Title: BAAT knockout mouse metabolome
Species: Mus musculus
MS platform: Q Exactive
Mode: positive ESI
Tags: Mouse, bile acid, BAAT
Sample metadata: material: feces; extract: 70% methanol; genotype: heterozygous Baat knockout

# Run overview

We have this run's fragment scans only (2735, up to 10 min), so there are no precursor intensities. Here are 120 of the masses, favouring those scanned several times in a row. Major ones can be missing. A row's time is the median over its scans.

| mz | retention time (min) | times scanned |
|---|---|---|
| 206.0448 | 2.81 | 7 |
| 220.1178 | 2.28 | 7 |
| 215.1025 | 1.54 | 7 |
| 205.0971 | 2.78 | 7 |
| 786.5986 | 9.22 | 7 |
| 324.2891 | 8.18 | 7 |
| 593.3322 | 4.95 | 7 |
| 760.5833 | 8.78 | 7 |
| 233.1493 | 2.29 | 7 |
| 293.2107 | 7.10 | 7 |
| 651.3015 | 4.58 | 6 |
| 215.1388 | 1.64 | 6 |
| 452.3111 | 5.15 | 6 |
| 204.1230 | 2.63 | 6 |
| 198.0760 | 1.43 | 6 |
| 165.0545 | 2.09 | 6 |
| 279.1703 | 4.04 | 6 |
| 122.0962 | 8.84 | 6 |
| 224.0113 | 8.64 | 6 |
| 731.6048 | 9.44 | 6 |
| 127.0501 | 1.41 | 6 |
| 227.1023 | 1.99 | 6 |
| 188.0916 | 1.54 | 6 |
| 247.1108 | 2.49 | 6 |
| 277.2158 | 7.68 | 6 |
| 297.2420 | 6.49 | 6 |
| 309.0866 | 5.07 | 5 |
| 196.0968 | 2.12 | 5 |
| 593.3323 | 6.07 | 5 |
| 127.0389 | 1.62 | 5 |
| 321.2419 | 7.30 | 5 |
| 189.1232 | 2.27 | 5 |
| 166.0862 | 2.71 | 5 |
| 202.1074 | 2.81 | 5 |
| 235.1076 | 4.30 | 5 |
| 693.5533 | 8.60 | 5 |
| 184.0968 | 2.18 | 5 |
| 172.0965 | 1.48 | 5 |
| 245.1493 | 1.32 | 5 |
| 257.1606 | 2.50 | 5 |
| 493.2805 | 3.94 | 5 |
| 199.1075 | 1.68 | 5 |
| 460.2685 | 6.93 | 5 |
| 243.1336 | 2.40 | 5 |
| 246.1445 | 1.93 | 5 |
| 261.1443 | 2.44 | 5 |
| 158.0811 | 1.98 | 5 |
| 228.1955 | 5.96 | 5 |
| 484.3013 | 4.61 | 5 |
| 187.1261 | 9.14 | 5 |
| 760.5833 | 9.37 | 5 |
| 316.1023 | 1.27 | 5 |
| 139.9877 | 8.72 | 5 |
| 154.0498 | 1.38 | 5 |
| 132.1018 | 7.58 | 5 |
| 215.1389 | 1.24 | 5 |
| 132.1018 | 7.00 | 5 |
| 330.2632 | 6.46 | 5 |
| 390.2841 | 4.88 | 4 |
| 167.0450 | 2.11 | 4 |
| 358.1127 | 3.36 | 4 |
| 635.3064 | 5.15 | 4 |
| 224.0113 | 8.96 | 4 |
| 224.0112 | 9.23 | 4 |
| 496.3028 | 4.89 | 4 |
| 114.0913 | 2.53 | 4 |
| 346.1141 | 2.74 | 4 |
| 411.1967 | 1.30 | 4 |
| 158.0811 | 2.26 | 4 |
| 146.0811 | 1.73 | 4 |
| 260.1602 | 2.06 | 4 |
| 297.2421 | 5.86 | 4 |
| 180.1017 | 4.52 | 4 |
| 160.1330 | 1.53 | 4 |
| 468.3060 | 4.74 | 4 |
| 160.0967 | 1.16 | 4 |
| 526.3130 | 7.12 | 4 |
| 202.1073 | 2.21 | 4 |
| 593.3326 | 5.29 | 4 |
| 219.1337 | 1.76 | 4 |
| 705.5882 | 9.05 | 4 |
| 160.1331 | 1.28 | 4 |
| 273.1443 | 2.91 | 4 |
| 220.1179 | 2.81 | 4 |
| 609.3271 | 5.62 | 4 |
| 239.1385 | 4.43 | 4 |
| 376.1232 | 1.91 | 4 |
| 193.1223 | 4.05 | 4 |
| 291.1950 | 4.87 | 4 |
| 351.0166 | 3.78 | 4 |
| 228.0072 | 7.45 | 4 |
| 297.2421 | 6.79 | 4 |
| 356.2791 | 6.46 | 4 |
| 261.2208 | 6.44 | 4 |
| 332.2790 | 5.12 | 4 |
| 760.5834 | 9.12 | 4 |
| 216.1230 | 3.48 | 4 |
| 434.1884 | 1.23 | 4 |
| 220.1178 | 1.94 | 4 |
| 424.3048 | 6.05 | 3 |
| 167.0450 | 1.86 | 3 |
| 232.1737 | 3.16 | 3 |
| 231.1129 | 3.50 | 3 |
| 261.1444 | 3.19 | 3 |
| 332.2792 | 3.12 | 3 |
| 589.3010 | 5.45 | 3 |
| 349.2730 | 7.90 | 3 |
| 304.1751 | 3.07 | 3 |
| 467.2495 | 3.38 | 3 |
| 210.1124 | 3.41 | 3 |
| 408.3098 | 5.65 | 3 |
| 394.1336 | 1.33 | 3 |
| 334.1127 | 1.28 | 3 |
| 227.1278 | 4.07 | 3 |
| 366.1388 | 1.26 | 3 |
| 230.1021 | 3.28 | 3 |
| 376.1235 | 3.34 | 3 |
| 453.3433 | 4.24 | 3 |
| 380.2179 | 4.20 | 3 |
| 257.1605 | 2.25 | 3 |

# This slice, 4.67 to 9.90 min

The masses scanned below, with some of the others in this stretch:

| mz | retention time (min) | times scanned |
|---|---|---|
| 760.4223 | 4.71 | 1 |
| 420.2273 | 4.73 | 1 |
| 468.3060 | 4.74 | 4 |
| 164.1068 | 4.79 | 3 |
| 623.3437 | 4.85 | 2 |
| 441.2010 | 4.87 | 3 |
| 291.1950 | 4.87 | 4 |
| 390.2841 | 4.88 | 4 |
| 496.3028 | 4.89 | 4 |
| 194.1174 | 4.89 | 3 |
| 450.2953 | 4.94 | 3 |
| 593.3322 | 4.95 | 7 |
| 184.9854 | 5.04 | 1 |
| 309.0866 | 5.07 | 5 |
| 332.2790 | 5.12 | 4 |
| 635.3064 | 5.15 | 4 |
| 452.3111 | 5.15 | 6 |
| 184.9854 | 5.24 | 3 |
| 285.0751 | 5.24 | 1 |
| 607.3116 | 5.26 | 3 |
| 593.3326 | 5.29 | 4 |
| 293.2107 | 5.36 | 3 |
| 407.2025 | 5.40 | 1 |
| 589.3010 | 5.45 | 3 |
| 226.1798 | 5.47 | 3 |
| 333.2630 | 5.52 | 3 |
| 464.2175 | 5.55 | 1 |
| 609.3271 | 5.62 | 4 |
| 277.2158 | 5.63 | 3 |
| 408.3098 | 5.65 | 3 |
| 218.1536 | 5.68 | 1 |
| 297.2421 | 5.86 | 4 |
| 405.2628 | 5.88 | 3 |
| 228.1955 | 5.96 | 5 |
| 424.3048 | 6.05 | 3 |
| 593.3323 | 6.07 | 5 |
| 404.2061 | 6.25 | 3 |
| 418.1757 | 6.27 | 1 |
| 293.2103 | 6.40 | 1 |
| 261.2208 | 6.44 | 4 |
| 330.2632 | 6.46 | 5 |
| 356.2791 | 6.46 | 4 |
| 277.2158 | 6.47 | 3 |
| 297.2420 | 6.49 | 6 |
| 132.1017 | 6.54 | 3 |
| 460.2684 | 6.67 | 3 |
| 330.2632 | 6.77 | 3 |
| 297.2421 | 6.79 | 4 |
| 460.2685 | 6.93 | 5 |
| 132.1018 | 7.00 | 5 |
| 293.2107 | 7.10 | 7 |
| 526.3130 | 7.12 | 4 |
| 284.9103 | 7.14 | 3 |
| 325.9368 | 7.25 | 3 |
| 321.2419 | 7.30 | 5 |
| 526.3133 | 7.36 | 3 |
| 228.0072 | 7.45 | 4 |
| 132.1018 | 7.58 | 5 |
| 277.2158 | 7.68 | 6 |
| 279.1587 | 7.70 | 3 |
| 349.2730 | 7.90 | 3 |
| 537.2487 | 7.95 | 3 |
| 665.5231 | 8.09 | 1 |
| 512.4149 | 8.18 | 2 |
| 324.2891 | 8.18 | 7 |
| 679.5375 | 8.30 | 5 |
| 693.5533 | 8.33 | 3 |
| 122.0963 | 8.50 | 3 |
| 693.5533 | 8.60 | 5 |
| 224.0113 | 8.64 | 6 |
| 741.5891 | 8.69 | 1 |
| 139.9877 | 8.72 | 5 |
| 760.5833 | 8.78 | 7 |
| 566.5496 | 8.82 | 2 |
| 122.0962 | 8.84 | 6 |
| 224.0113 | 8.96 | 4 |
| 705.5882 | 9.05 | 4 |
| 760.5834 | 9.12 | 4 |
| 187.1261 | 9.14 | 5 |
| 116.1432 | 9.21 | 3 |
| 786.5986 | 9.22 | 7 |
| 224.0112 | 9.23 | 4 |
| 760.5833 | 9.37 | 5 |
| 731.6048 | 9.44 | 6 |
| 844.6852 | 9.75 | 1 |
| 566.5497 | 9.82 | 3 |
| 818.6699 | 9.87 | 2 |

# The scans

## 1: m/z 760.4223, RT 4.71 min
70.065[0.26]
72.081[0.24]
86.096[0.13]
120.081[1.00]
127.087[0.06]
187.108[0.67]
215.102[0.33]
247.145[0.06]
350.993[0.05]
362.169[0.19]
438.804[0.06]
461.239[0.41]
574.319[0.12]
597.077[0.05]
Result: C37H58N7O10+; most likely C37H57N7O10 as [M+H]+. No structure assigned.
Peak formulas, by exact mass: 574.319 C24H44N7O9+; 247.145 C14H19N2O2+; 215.102 C9H15N2O4+; 187.108 C8H15N2O3+; 127.087 C6H11N2O+; 120.081 C8H10N+; 86.096 C5H12N+; 72.081 C4H10N+; 70.065 C4H8N+

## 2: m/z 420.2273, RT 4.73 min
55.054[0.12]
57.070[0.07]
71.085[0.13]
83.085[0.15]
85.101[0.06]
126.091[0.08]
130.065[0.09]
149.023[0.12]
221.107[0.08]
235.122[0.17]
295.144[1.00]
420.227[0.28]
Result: Tentative composition C25H30N3O3+.
Peak formulas, by exact mass: 420.227 precursor; 295.144 C18H19N2O2+; 235.122 C16H15N2+; 221.107 C15H13N2+; 149.023 C8H5O3+; 130.065 C9H8N+; 126.091 C7H12NO+; 85.101 C6H13+; 83.085 C6H11+; 71.085 C5H11+; 57.070 C4H9+; 55.054 C4H7+

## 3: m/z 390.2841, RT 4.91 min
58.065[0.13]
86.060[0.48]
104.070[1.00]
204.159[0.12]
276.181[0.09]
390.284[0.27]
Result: Tentative composition C20H40NO6+. A better scan would help confirm this.
Peak formulas, by exact mass: 390.284 precursor; 276.181 C13H26NO5+; 204.159 C10H22NO3+; 104.070 C4H10NO2+; 86.060 C4H8NO+; 58.065 C3H8N+

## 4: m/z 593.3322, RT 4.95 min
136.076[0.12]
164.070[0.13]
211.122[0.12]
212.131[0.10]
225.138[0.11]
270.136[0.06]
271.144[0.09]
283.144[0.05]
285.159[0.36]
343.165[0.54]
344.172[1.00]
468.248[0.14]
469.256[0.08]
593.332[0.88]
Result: C33H45N4O6+; most likely C33H44N4O6 as [M+H]+. No structure assigned. Likely class: Tetrapyrroles and derivatives.
Structure candidates for C33H44N4O6 [M+H]+, most likely first: CCC1=C(C)C(CC2=NC(=Cc3[nH]c(CC4NC(=O)C(C)C4CC)c(C)c3CCC(=O)O)C(CCC(=O)O)=C2C)NC1=O (in silico) (0.17); other (0.83)
Peak formulas, by exact mass: 593.332 precursor; 468.248 C26H34N3O5+; 344.172 C19H24N2O4+•; 343.165 C19H23N2O4+; 285.159 C17H21N2O2+; 283.144 C17H19N2O2+; 271.144 C16H19N2O2+; 225.138 C15H17N2+; 211.122 C14H15N2+; 164.070 C9H10NO2+; 136.076 C8H10NO+

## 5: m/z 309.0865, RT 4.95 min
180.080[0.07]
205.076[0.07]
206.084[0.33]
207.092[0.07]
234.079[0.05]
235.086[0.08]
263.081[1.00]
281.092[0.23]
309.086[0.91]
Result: Likely Flazin, O=C(O)c1cc2c([nH]c3ccccc32)c(-c2ccc(CO)o2)n1 (C17H12N2O4, [M+H]+).
Structure candidates for C17H12N2O4 [M+H]+, most likely first: Flazin, O=C(O)c1cc2c([nH]c3ccccc32)c(-c2ccc(CO)o2)n1 (0.80); other (0.20)
Peak formulas, by exact mass: 309.086 precursor; 281.092 C16H13N2O3+; 263.081 C16H11N2O2+; 235.086 C15H11N2O+; 207.092 C14H11N2+; 206.084 C14H10N2+•; 205.076 C14H9N2+; 180.080 C13H10N+

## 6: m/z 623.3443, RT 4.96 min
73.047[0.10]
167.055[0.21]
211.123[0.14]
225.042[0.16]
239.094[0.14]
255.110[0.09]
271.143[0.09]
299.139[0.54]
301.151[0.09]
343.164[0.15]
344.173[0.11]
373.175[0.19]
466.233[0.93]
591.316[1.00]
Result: Tentative composition C34H47N4O7+. A better scan would help confirm this.
Peak formulas, by exact mass: 591.316 C33H43N4O6+; 466.233 C26H32N3O5+; 373.175 C20H25N2O5+; 344.173 C19H24N2O4+•; 343.164 C19H23N2O4+; 299.139 C17H19N2O3+; 271.143 C16H19N2O2+; 239.094 C15H13NO2+•; 225.042 C13H7NO3+•; 211.123 C14H15N2+

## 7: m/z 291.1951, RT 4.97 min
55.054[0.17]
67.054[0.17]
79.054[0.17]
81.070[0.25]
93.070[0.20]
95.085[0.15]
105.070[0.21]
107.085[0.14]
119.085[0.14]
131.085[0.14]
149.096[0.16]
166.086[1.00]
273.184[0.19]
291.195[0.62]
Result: The ion is C18H27O3+.
Peak formulas, by exact mass: 291.195 precursor; 273.184 C18H25O2+; 149.096 C10H13O+; 131.085 C10H11+; 119.085 C9H11+; 107.085 C8H11+; 105.070 C8H9+; 95.085 C7H11+; 93.070 C7H9+; 81.070 C6H9+; 79.054 C6H7+; 67.054 C5H7+; 55.054 C4H7+

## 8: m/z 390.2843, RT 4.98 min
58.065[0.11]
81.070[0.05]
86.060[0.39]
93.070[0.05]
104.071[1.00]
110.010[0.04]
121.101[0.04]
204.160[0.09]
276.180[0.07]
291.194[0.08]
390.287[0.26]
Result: Tentative composition C20H40NO6+. A better scan would help confirm this.
Peak formulas, by exact mass: 390.287 precursor; 276.180 C13H26NO5+; 204.160 C10H22NO3+; 121.101 C9H13+; 104.071 C4H10NO2+; 93.070 C7H9+; 86.060 C4H8NO+; 81.070 C6H9+; 58.065 C3H8N+

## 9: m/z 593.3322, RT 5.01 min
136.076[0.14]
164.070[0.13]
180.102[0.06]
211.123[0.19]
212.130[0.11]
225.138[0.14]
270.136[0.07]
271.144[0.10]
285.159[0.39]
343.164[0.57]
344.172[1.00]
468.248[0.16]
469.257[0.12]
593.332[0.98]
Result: C33H45N4O6+; most likely C33H44N4O6 as [M+H]+. No structure assigned. Likely class: Tetrapyrroles and derivatives.
Structure candidates for C33H44N4O6 [M+H]+, most likely first: CCC1=C(C)C(CC2=NC(=Cc3[nH]c(CC4NC(=O)C(C)C4CC)c(C)c3CCC(=O)O)C(CCC(=O)O)=C2C)NC1=O (in silico) (0.17); other (0.83)
Peak formulas, by exact mass: 593.332 precursor; 469.257 C28H37O6+; 468.248 C26H34N3O5+; 344.172 C19H24N2O4+•; 343.164 C19H23N2O4+; 285.159 C17H21N2O2+; 271.144 C16H19N2O2+; 225.138 C15H17N2+; 212.130 C14H16N2+•; 211.123 C14H15N2+; 180.102 C10H14NO2+; 164.070 C9H10NO2+; 136.076 C8H10NO+

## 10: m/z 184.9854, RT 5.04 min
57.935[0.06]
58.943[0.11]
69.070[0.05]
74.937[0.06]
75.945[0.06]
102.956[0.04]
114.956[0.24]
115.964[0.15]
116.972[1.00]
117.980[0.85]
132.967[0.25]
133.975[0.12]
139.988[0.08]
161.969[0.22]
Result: Likely inorganic or metal-containing ion.

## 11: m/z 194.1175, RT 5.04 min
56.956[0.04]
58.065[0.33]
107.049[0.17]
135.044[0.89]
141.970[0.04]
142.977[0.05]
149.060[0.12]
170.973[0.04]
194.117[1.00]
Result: Tentatively (4-carboxyphenyl)methyl-trimethylazanium, C[N+](C)(C)Cc1ccc(C(=O)O)cc1 (C11H16NO2, [M]+).
Structure candidates for C11H16NO2 [M]+, most likely first: (4-carboxyphenyl)methyl-trimethylazanium, C[N+](C)(C)Cc1ccc(C(=O)O)cc1 (0.56); (3-carboxyphenyl)methyl-trimethylazanium, C[N+](C)(C)Cc1cccc(C(=O)O)c1 (0.06); other (0.38)
Peak formulas, by exact mass: 194.117 precursor; 149.060 C9H9O2+; 135.044 C8H7O2+; 107.049 C7H7O+; 58.065 C3H8N+

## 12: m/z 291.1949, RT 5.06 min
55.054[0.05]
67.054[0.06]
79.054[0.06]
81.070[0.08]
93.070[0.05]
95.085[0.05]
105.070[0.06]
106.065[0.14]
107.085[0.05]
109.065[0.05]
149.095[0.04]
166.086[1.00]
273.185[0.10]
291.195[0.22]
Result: The ion is C18H27O3+. Some main peaks are unassigned, so the spectrum may be mixed.

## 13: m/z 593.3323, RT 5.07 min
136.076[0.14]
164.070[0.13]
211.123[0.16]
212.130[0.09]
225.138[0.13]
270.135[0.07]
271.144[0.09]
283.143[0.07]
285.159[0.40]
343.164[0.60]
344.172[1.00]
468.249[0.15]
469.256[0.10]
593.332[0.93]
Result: C33H45N4O6+; most likely C33H44N4O6 as [M+H]+. No structure assigned. Likely class: Tetrapyrroles and derivatives.
Structure candidates for C33H44N4O6 [M+H]+, most likely first: CCC1=C(C)C(CC2=NC(=Cc3[nH]c(CC4NC(=O)C(C)C4CC)c(C)c3CCC(=O)O)C(CCC(=O)O)=C2C)NC1=O (in silico) (0.17); other (0.83)
Peak formulas, by exact mass: 593.332 precursor; 468.249 C26H34N3O5+; 344.172 C19H24N2O4+•; 343.164 C19H23N2O4+; 285.159 C17H21N2O2+; 283.143 C17H19N2O2+; 271.144 C16H19N2O2+; 225.138 C15H17N2+; 211.123 C14H15N2+; 164.070 C9H10NO2+; 136.076 C8H10NO+

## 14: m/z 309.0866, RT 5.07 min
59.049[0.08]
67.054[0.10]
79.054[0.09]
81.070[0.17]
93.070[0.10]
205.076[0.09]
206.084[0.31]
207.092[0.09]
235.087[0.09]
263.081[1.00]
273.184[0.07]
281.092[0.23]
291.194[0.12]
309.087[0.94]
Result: Likely Flazin, O=C(O)c1cc2c([nH]c3ccccc32)c(-c2ccc(CO)o2)n1 (C17H12N2O4, [M+H]+). Likely class: Harmala alkaloids.
Structure candidates for C17H12N2O4 [M+H]+, most likely first: Flazin, O=C(O)c1cc2c([nH]c3ccccc32)c(-c2ccc(CO)o2)n1 (0.71); other (0.29)
Peak formulas, by exact mass: 309.087 precursor; 281.092 C16H13N2O3+; 263.081 C16H11N2O2+; 235.087 C15H11N2O+; 207.092 C14H11N2+; 206.084 C14H10N2+•; 205.076 C14H9N2+; 79.054 C6H7+; 67.054 C5H7+

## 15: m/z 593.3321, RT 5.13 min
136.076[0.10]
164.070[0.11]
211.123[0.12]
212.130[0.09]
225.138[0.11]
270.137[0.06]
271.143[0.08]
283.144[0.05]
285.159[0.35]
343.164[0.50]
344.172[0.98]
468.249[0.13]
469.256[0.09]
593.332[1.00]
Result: C33H45N4O6+; most likely C33H44N4O6 as [M+H]+. No structure assigned. Likely class: Tetrapyrroles and derivatives.
Structure candidates for C33H44N4O6 [M+H]+, most likely first: CCC1=C(C)C(CC2=NC(=Cc3[nH]c(CC4NC(=O)C(C)C4CC)c(C)c3CCC(=O)O)C(CCC(=O)O)=C2C)NC1=O (in silico) (0.17); other (0.83)
Peak formulas, by exact mass: 593.332 precursor; 468.249 C26H34N3O5+; 344.172 C19H24N2O4+•; 343.164 C19H23N2O4+; 285.159 C17H21N2O2+; 283.144 C17H19N2O2+; 271.143 C16H19N2O2+; 225.138 C15H17N2+; 211.123 C14H15N2+; 164.070 C9H10NO2+; 136.076 C8H10NO+

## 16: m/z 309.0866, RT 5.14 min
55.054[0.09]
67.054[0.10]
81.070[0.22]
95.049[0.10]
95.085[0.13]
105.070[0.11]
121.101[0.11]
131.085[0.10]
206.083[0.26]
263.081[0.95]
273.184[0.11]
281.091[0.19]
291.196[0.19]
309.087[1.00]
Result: Tentatively Flazin, O=C(O)c1cc2c([nH]c3ccccc32)c(-c2ccc(CO)o2)n1 (C17H12N2O4, [M+H]+). Likely class: Harmala alkaloids.
Structure candidates for C17H12N2O4 [M+H]+, most likely first: Flazin, O=C(O)c1cc2c([nH]c3ccccc32)c(-c2ccc(CO)o2)n1 (0.70); other (0.30)
Peak formulas, by exact mass: 309.087 precursor; 281.091 C16H13N2O3+; 263.081 C16H11N2O2+; 206.083 C14H10N2+•; 95.049 C6H7O+; 67.054 C5H7+

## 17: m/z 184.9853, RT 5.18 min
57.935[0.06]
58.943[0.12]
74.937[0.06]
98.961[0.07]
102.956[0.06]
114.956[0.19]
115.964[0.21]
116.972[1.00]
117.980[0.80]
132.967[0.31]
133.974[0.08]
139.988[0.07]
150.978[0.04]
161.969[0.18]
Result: Likely inorganic or metal-containing ion.

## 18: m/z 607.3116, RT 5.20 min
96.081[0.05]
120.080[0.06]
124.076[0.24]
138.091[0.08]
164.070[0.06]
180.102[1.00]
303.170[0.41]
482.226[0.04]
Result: C33H43N4O7+; most likely C33H42N4O7 as [M+H]+. No structure assigned. Likely class: Tetrapyrroles and derivatives.
Peak formulas, by exact mass: 303.170 C17H23N2O3+; 180.102 C10H14NO2+; 164.070 C9H10NO2+; 138.091 C8H12NO+; 124.076 C7H10NO+; 120.080 C8H10N+; 96.081 C6H10N+

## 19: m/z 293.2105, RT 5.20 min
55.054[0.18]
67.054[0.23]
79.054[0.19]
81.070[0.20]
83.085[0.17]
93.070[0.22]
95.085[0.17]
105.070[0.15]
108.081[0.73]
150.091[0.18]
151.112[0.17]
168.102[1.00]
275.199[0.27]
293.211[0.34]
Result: The ion is C18H29O3+.
Peak formulas, by exact mass: 293.211 precursor; 151.112 C10H15O+; 105.070 C8H9+; 95.085 C7H11+; 93.070 C7H9+; 83.085 C6H11+; 81.070 C6H9+; 79.054 C6H7+; 67.054 C5H7+; 55.054 C4H7+

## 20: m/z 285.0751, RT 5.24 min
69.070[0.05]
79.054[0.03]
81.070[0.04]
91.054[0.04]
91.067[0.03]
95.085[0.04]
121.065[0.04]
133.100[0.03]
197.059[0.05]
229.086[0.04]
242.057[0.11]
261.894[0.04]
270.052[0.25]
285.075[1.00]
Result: Likely Glycitein, COc1cc2c(=O)c(-c3ccc(O)cc3)coc2cc1O (C16H12O5, [M+H]+). Likely class: Isoflavonoids.
Structure candidates for C16H12O5 [M+H]+, most likely first: Glycitein, COc1cc2c(=O)c(-c3ccc(O)cc3)coc2cc1O (0.81); other (0.19)
Peak formulas, by exact mass: 285.075 precursor; 270.052 C15H10O5+•; 242.057 C14H10O4+•; 229.086 C14H13O3+; 197.059 C13H9O2+; 121.065 C8H9O+; 91.054 C7H7+; 79.054 C6H7+

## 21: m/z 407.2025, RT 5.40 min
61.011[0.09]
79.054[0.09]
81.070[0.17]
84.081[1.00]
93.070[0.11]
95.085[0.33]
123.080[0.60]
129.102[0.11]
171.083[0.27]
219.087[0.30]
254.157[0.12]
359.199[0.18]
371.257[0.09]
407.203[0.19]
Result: C18H35N2O4S2+; most likely C18H34N2O4S2 as [M+H]+. No structure assigned. Likely class: Carboxylic acids and derivatives.
Structure candidates for C18H34N2O4S2 [M+H]+, most likely first: CSCCC(CCCCC(=O)NCCCCC(NC(C)=O)C(=O)O)SC (in silico) (0.12); other (0.88)
Peak formulas, by exact mass: 407.203 precursor; 359.199 C17H31N2O4S+; 254.157 C14H24NOS+; 219.087 C10H19OS2+; 171.083 C9H15OS+; 129.102 C6H13N2O+; 123.080 C8H11O+; 95.085 C7H11+; 93.070 C7H9+; 84.081 C5H10N+; 81.070 C6H9+; 79.054 C6H7+; 61.011 C2H5S+

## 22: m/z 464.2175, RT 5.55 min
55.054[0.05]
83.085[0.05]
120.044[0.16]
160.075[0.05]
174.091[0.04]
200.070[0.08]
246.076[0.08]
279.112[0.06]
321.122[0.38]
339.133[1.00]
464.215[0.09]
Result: Candidate ion formulas, none certain: C26H30N3O5+ 0.78. If right, neutral C26H29N3O5, [M+H]+. Assuming C26H30N3O5+: assigned ions: 339.133 C19H19N2O4+, 321.122 C19H17N2O3+, 279.112 C17H15N2O2+, 246.076 C13H12NO4+, 200.070 C12H10NO2+, 174.091 C11H12NO+, 160.075 C10H10NO+, 120.044 C7H6NO+, 83.085 C6H11+, 55.054 C4H7+.

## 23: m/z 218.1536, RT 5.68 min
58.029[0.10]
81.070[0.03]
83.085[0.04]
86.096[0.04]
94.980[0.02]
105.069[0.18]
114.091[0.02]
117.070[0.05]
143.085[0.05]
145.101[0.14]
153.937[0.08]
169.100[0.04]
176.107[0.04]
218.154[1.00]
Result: C14H20NO+; most likely C14H19NO as [M+H]+. No structure assigned.
Peak formulas, by exact mass: 218.154 precursor; 176.107 C11H14NO+; 145.101 C11H13+; 143.085 C11H11+; 117.070 C9H9+; 114.091 C6H12NO+; 105.069 C8H9+; 86.096 C5H12N+; 83.085 C6H11+; 81.070 C6H9+; 58.029 C2H4NO+

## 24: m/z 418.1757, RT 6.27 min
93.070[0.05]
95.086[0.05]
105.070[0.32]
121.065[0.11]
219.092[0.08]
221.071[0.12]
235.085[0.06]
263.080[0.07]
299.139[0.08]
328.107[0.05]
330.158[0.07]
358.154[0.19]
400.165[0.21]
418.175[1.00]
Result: Tentative composition C24H24N3O4+.
Peak formulas, by exact mass: 418.175 precursor; 400.165 C24H22N3O3+; 358.154 C22H20N3O2+; 328.107 C20H14N3O2+; 299.139 C17H19N2O3+; 263.080 C16H11N2O2+; 221.071 C14H9N2O+; 219.092 C15H11N2+; 121.065 C8H9O+; 105.070 C8H9+; 95.086 C7H11+; 93.070 C7H9+

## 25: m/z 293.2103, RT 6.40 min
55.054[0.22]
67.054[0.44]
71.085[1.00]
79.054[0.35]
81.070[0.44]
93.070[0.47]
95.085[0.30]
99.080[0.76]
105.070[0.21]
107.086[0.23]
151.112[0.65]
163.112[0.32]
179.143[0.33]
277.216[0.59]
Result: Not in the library, but it fragments like FA 18:3;O offset by -2.0157 = -H2. Formula C18H28O3, [M+H]+. Suggests two fewer hydrogens (one more ring or double bond). The link is tentative.
Peak formulas, by exact mass: 179.143 C12H19O+; 163.112 C11H15O+; 151.112 C10H15O+; 107.086 C8H11+; 105.070 C8H9+; 99.080 C6H11O+; 95.085 C7H11+; 93.070 C7H9+; 81.070 C6H9+; 79.054 C6H7+; 71.085 C5H11+; 67.054 C5H7+; 55.054 C4H7+

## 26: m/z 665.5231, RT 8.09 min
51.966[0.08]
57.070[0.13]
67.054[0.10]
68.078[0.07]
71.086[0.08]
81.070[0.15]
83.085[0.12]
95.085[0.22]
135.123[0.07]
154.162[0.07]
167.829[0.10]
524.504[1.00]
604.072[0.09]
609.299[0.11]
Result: Tentative composition C35H74N2O7P+.
Peak formulas, by exact mass: 524.504 C33H66NO3+; 95.085 C7H11+; 83.085 C6H11+; 81.070 C6H9+; 71.086 C5H11+; 67.054 C5H7+; 57.070 C4H9+

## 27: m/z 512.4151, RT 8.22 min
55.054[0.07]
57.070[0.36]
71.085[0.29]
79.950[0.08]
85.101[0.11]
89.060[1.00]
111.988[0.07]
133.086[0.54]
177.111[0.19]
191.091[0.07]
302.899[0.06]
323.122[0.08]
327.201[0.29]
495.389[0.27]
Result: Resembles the [M+NH4]+ spectrum of Polidocanol (CCCCCCCCCCCCOCCOCCOCCOCCOCCOCCOCCOCCOCCO, m/z 600.4681); the precursor differs by -C4H8O2. Formula C26H54O8, [M+NH4]+. The formula is firmer than the structure.
Peak formulas, by exact mass: 495.389 C26H55O8+; 327.201 C14H31O8+; 177.111 C8H17O4+; 133.086 C6H13O3+; 89.060 C4H9O2+; 85.101 C6H13+; 71.085 C5H11+; 57.070 C4H9+; 55.054 C4H7+

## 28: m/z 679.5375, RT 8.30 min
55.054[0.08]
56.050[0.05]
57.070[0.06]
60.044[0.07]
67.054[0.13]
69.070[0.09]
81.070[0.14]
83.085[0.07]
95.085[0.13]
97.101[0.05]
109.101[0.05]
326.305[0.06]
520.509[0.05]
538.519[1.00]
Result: A weak lead: PE-Cer 34:0;O3, C36H75N2O7P, [M+H]+.
Peak formulas, by exact mass: 538.519 C34H68NO3+; 520.509 C34H66NO2+; 326.305 C20H40NO2+; 109.101 C8H13+; 97.101 C7H13+; 95.085 C7H11+; 83.085 C6H11+; 81.070 C6H9+; 69.070 C5H9+; 67.054 C5H7+; 60.044 C2H6NO+; 57.070 C4H9+; 56.050 C3H6N+; 55.054 C4H7+

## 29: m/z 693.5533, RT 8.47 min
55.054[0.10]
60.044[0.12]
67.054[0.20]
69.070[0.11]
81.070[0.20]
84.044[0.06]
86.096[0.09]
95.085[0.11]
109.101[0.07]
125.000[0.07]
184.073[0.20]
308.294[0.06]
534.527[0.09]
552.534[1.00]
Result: The ion is C37H78N2O7P+. Likely class: Organic phosphoric acids and derivatives.
Peak formulas, by exact mass: 552.534 C35H70NO3+; 308.294 C20H38NO+; 184.073 C5H15NO4P+; 125.000 C2H6O4P+; 109.101 C8H13+; 95.085 C7H11+; 86.096 C5H12N+; 84.044 C4H6NO+; 81.070 C6H9+; 69.070 C5H9+; 67.054 C5H7+; 60.044 C2H6NO+; 55.054 C4H7+

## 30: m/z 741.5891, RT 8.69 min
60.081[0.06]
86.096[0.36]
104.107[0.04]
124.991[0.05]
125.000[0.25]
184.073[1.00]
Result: Tentative composition C42H82N2O6P+.
Peak formulas, by exact mass: 184.073 C5H15NO4P+; 125.000 C2H6O4P+; 104.107 C5H14NO+; 86.096 C5H12N+; 60.081 C3H10N+

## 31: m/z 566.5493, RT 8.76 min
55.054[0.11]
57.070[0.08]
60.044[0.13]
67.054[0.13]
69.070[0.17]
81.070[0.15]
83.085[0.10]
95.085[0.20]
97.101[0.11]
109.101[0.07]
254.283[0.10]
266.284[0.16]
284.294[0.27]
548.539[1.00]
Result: A weak lead: Cer 36:1;O2, C36H71NO3, [M+H]+.
Peak formulas, by exact mass: 548.539 C36H70NO2+; 284.294 C18H38NO+; 266.284 C18H36N+; 254.283 C17H36N+; 109.101 C8H13+; 97.101 C7H13+; 95.085 C7H11+; 83.085 C6H11+; 81.070 C6H9+; 69.070 C5H9+; 67.054 C5H7+; 60.044 C2H6NO+; 57.070 C4H9+; 55.054 C4H7+

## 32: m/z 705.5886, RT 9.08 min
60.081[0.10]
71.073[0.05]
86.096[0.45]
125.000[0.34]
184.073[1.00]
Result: SM 34:0;O2, C39H81N2O6P, [M+H]+; sphingomyelin by its class-specific fragments.
Peak formulas, by exact mass: 184.073 C5H15NO4P+; 125.000 C2H6O4P+; 86.096 C5H12N+; 60.081 C3H10N+

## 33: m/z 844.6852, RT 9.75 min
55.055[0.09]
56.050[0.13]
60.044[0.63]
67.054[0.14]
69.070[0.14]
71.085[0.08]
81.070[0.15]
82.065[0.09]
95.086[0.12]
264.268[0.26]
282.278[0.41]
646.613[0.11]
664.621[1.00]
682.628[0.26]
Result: C48H94NO10+; most likely C48H93NO10 as [M+H]+. No structure assigned. Likely class: Sphingolipids.
Peak formulas, by exact mass: 664.621 C42H82NO4+; 646.613 C42H80NO3+; 282.278 C18H36NO+; 264.268 C18H34N+; 95.086 C7H11+; 82.065 C5H8N+; 81.070 C6H9+; 71.085 C5H11+; 69.070 C5H9+; 67.054 C5H7+; 60.044 C2H6NO+; 56.050 C3H6N+; 55.055 C4H7+

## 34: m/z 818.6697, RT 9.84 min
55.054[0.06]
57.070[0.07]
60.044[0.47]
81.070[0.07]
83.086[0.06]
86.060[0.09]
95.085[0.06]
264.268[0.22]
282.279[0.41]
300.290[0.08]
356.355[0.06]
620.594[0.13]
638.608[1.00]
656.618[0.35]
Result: C46H92NO10+; most likely C46H91NO10 as [M+H]+. No structure assigned.
Peak formulas, by exact mass: 656.618 C40H82NO5+; 638.608 C40H80NO4+; 620.594 C40H78NO3+; 300.290 C18H38NO2+; 282.279 C18H36NO+; 264.268 C18H34N+; 95.085 C7H11+; 86.060 C4H8NO+; 83.086 C6H11+; 81.070 C6H9+; 60.044 C2H6NO+; 57.070 C4H9+; 55.054 C4H7+

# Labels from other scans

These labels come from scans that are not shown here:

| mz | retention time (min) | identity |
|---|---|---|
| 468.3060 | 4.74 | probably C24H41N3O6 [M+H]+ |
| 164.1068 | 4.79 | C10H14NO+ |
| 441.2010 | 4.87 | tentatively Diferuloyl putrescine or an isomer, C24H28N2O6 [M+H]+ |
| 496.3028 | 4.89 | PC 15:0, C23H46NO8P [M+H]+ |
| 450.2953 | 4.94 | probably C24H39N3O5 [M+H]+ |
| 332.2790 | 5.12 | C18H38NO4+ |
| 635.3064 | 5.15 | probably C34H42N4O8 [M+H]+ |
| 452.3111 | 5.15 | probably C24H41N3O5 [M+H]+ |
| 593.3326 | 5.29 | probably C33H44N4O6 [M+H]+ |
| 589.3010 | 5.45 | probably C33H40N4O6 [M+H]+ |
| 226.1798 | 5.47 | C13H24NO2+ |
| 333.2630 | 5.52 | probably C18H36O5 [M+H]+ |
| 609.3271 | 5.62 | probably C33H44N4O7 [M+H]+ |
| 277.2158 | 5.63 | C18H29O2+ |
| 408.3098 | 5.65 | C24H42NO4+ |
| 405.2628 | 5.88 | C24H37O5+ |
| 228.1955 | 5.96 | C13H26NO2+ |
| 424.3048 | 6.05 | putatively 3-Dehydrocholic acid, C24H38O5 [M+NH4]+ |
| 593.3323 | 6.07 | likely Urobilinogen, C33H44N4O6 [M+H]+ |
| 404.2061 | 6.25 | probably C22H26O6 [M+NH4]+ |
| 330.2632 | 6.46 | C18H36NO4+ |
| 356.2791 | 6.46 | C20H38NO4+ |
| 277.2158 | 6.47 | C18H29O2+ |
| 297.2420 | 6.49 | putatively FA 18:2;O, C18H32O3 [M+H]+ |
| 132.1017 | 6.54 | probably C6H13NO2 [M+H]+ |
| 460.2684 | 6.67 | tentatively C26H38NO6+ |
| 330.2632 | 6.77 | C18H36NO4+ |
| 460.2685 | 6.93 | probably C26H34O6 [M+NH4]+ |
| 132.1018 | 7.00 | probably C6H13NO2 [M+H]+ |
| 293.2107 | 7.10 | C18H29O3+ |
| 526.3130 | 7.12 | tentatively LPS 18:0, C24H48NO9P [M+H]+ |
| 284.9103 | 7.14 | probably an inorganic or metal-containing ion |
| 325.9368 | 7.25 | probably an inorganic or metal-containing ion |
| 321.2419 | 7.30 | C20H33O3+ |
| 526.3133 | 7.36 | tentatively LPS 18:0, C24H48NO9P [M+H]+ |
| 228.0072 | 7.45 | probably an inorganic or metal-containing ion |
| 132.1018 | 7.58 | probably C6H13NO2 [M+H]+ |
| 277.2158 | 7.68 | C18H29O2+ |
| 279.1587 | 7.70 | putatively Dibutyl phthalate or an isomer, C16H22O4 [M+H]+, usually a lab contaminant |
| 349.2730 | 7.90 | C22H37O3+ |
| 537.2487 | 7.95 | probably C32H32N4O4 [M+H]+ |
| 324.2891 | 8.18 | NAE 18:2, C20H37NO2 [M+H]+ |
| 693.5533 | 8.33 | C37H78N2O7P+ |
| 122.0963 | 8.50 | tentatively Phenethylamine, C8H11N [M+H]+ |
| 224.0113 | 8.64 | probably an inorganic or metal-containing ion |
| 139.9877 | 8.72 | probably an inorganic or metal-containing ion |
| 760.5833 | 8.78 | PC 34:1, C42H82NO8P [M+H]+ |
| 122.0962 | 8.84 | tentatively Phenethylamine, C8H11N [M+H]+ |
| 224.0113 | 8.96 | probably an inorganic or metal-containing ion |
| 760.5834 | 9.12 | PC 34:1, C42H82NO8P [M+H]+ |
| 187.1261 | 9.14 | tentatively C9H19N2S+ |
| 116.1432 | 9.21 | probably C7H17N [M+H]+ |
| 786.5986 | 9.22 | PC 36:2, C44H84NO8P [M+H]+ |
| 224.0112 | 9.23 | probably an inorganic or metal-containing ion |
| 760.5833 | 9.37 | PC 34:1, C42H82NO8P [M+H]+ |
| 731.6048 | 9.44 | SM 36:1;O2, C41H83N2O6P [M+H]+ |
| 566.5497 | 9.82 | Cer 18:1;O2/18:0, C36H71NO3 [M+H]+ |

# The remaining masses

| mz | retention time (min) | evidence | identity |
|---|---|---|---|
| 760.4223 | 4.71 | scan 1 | probably C37H57N7O10 [M+H]+ |
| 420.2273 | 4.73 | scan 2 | tentatively C25H30N3O3+ |
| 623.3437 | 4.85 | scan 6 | tentatively C34H47N4O7+ |
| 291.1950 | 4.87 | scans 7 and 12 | C18H27O3+ |
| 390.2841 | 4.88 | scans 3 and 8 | tentatively C20H40NO6+ |
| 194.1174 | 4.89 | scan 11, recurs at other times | tentatively (4-carboxyphenyl)methyl-trimethylazanium, C11H16NO2 [M]+, usually a lab contaminant (perhaps background, or a peak's tail) |
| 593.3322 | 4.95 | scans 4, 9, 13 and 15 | probably C33H44N4O6 [M+H]+ |
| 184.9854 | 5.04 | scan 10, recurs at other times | probably an inorganic or metal-containing ion (perhaps background, or a peak's tail) |
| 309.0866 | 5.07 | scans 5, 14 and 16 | likely Flazin, C17H12N2O4 [M+H]+ |
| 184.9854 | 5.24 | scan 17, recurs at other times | probably an inorganic or metal-containing ion (perhaps background, or a peak's tail) |
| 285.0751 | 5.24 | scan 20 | likely Glycitein, C16H12O5 [M+H]+ |
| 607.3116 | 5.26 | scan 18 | probably C33H42N4O7 [M+H]+ |
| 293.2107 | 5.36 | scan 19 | C18H29O3+ |
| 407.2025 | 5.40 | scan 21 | probably C18H34N2O4S2 [M+H]+ |
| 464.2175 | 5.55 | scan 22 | unlabelled |
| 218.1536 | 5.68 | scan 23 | probably C14H19NO [M+H]+ |
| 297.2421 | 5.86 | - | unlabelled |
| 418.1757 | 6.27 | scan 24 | tentatively C24H24N3O4+ |
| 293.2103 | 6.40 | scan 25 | probably C18H28O3 [M+H]+ |
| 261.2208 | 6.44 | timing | probably [M+H-2H2O]+ of the molecule that gives 297.2420 (putatively FA 18:2;O) |
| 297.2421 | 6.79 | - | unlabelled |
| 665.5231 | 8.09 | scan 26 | tentatively C35H74N2O7P+ |
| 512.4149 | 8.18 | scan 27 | probably C26H54O8 [M+NH4]+ |
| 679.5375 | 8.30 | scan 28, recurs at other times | tentatively PE-Cer 34:0;O3, C36H75N2O7P [M+H]+ (perhaps background, or a peak's tail) |
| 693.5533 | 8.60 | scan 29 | C37H78N2O7P+ |
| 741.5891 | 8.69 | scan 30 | tentatively C42H82N2O6P+ |
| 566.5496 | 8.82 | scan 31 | tentatively Cer 36:1;O2, C36H71NO3 [M+H]+ |
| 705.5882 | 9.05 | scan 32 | SM 34:0;O2, C39H81N2O6P [M+H]+ |
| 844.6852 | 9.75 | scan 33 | probably C48H93NO10 [M+H]+ |
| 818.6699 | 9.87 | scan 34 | probably C46H91NO10 [M+H]+ |

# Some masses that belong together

- At 6.49 min, 2 masses probably come from one molecule, putatively FA 18:2;O (C18H32O3): 297.2420 [M+H]+ and 261.2208 [M+H-2H2O]+.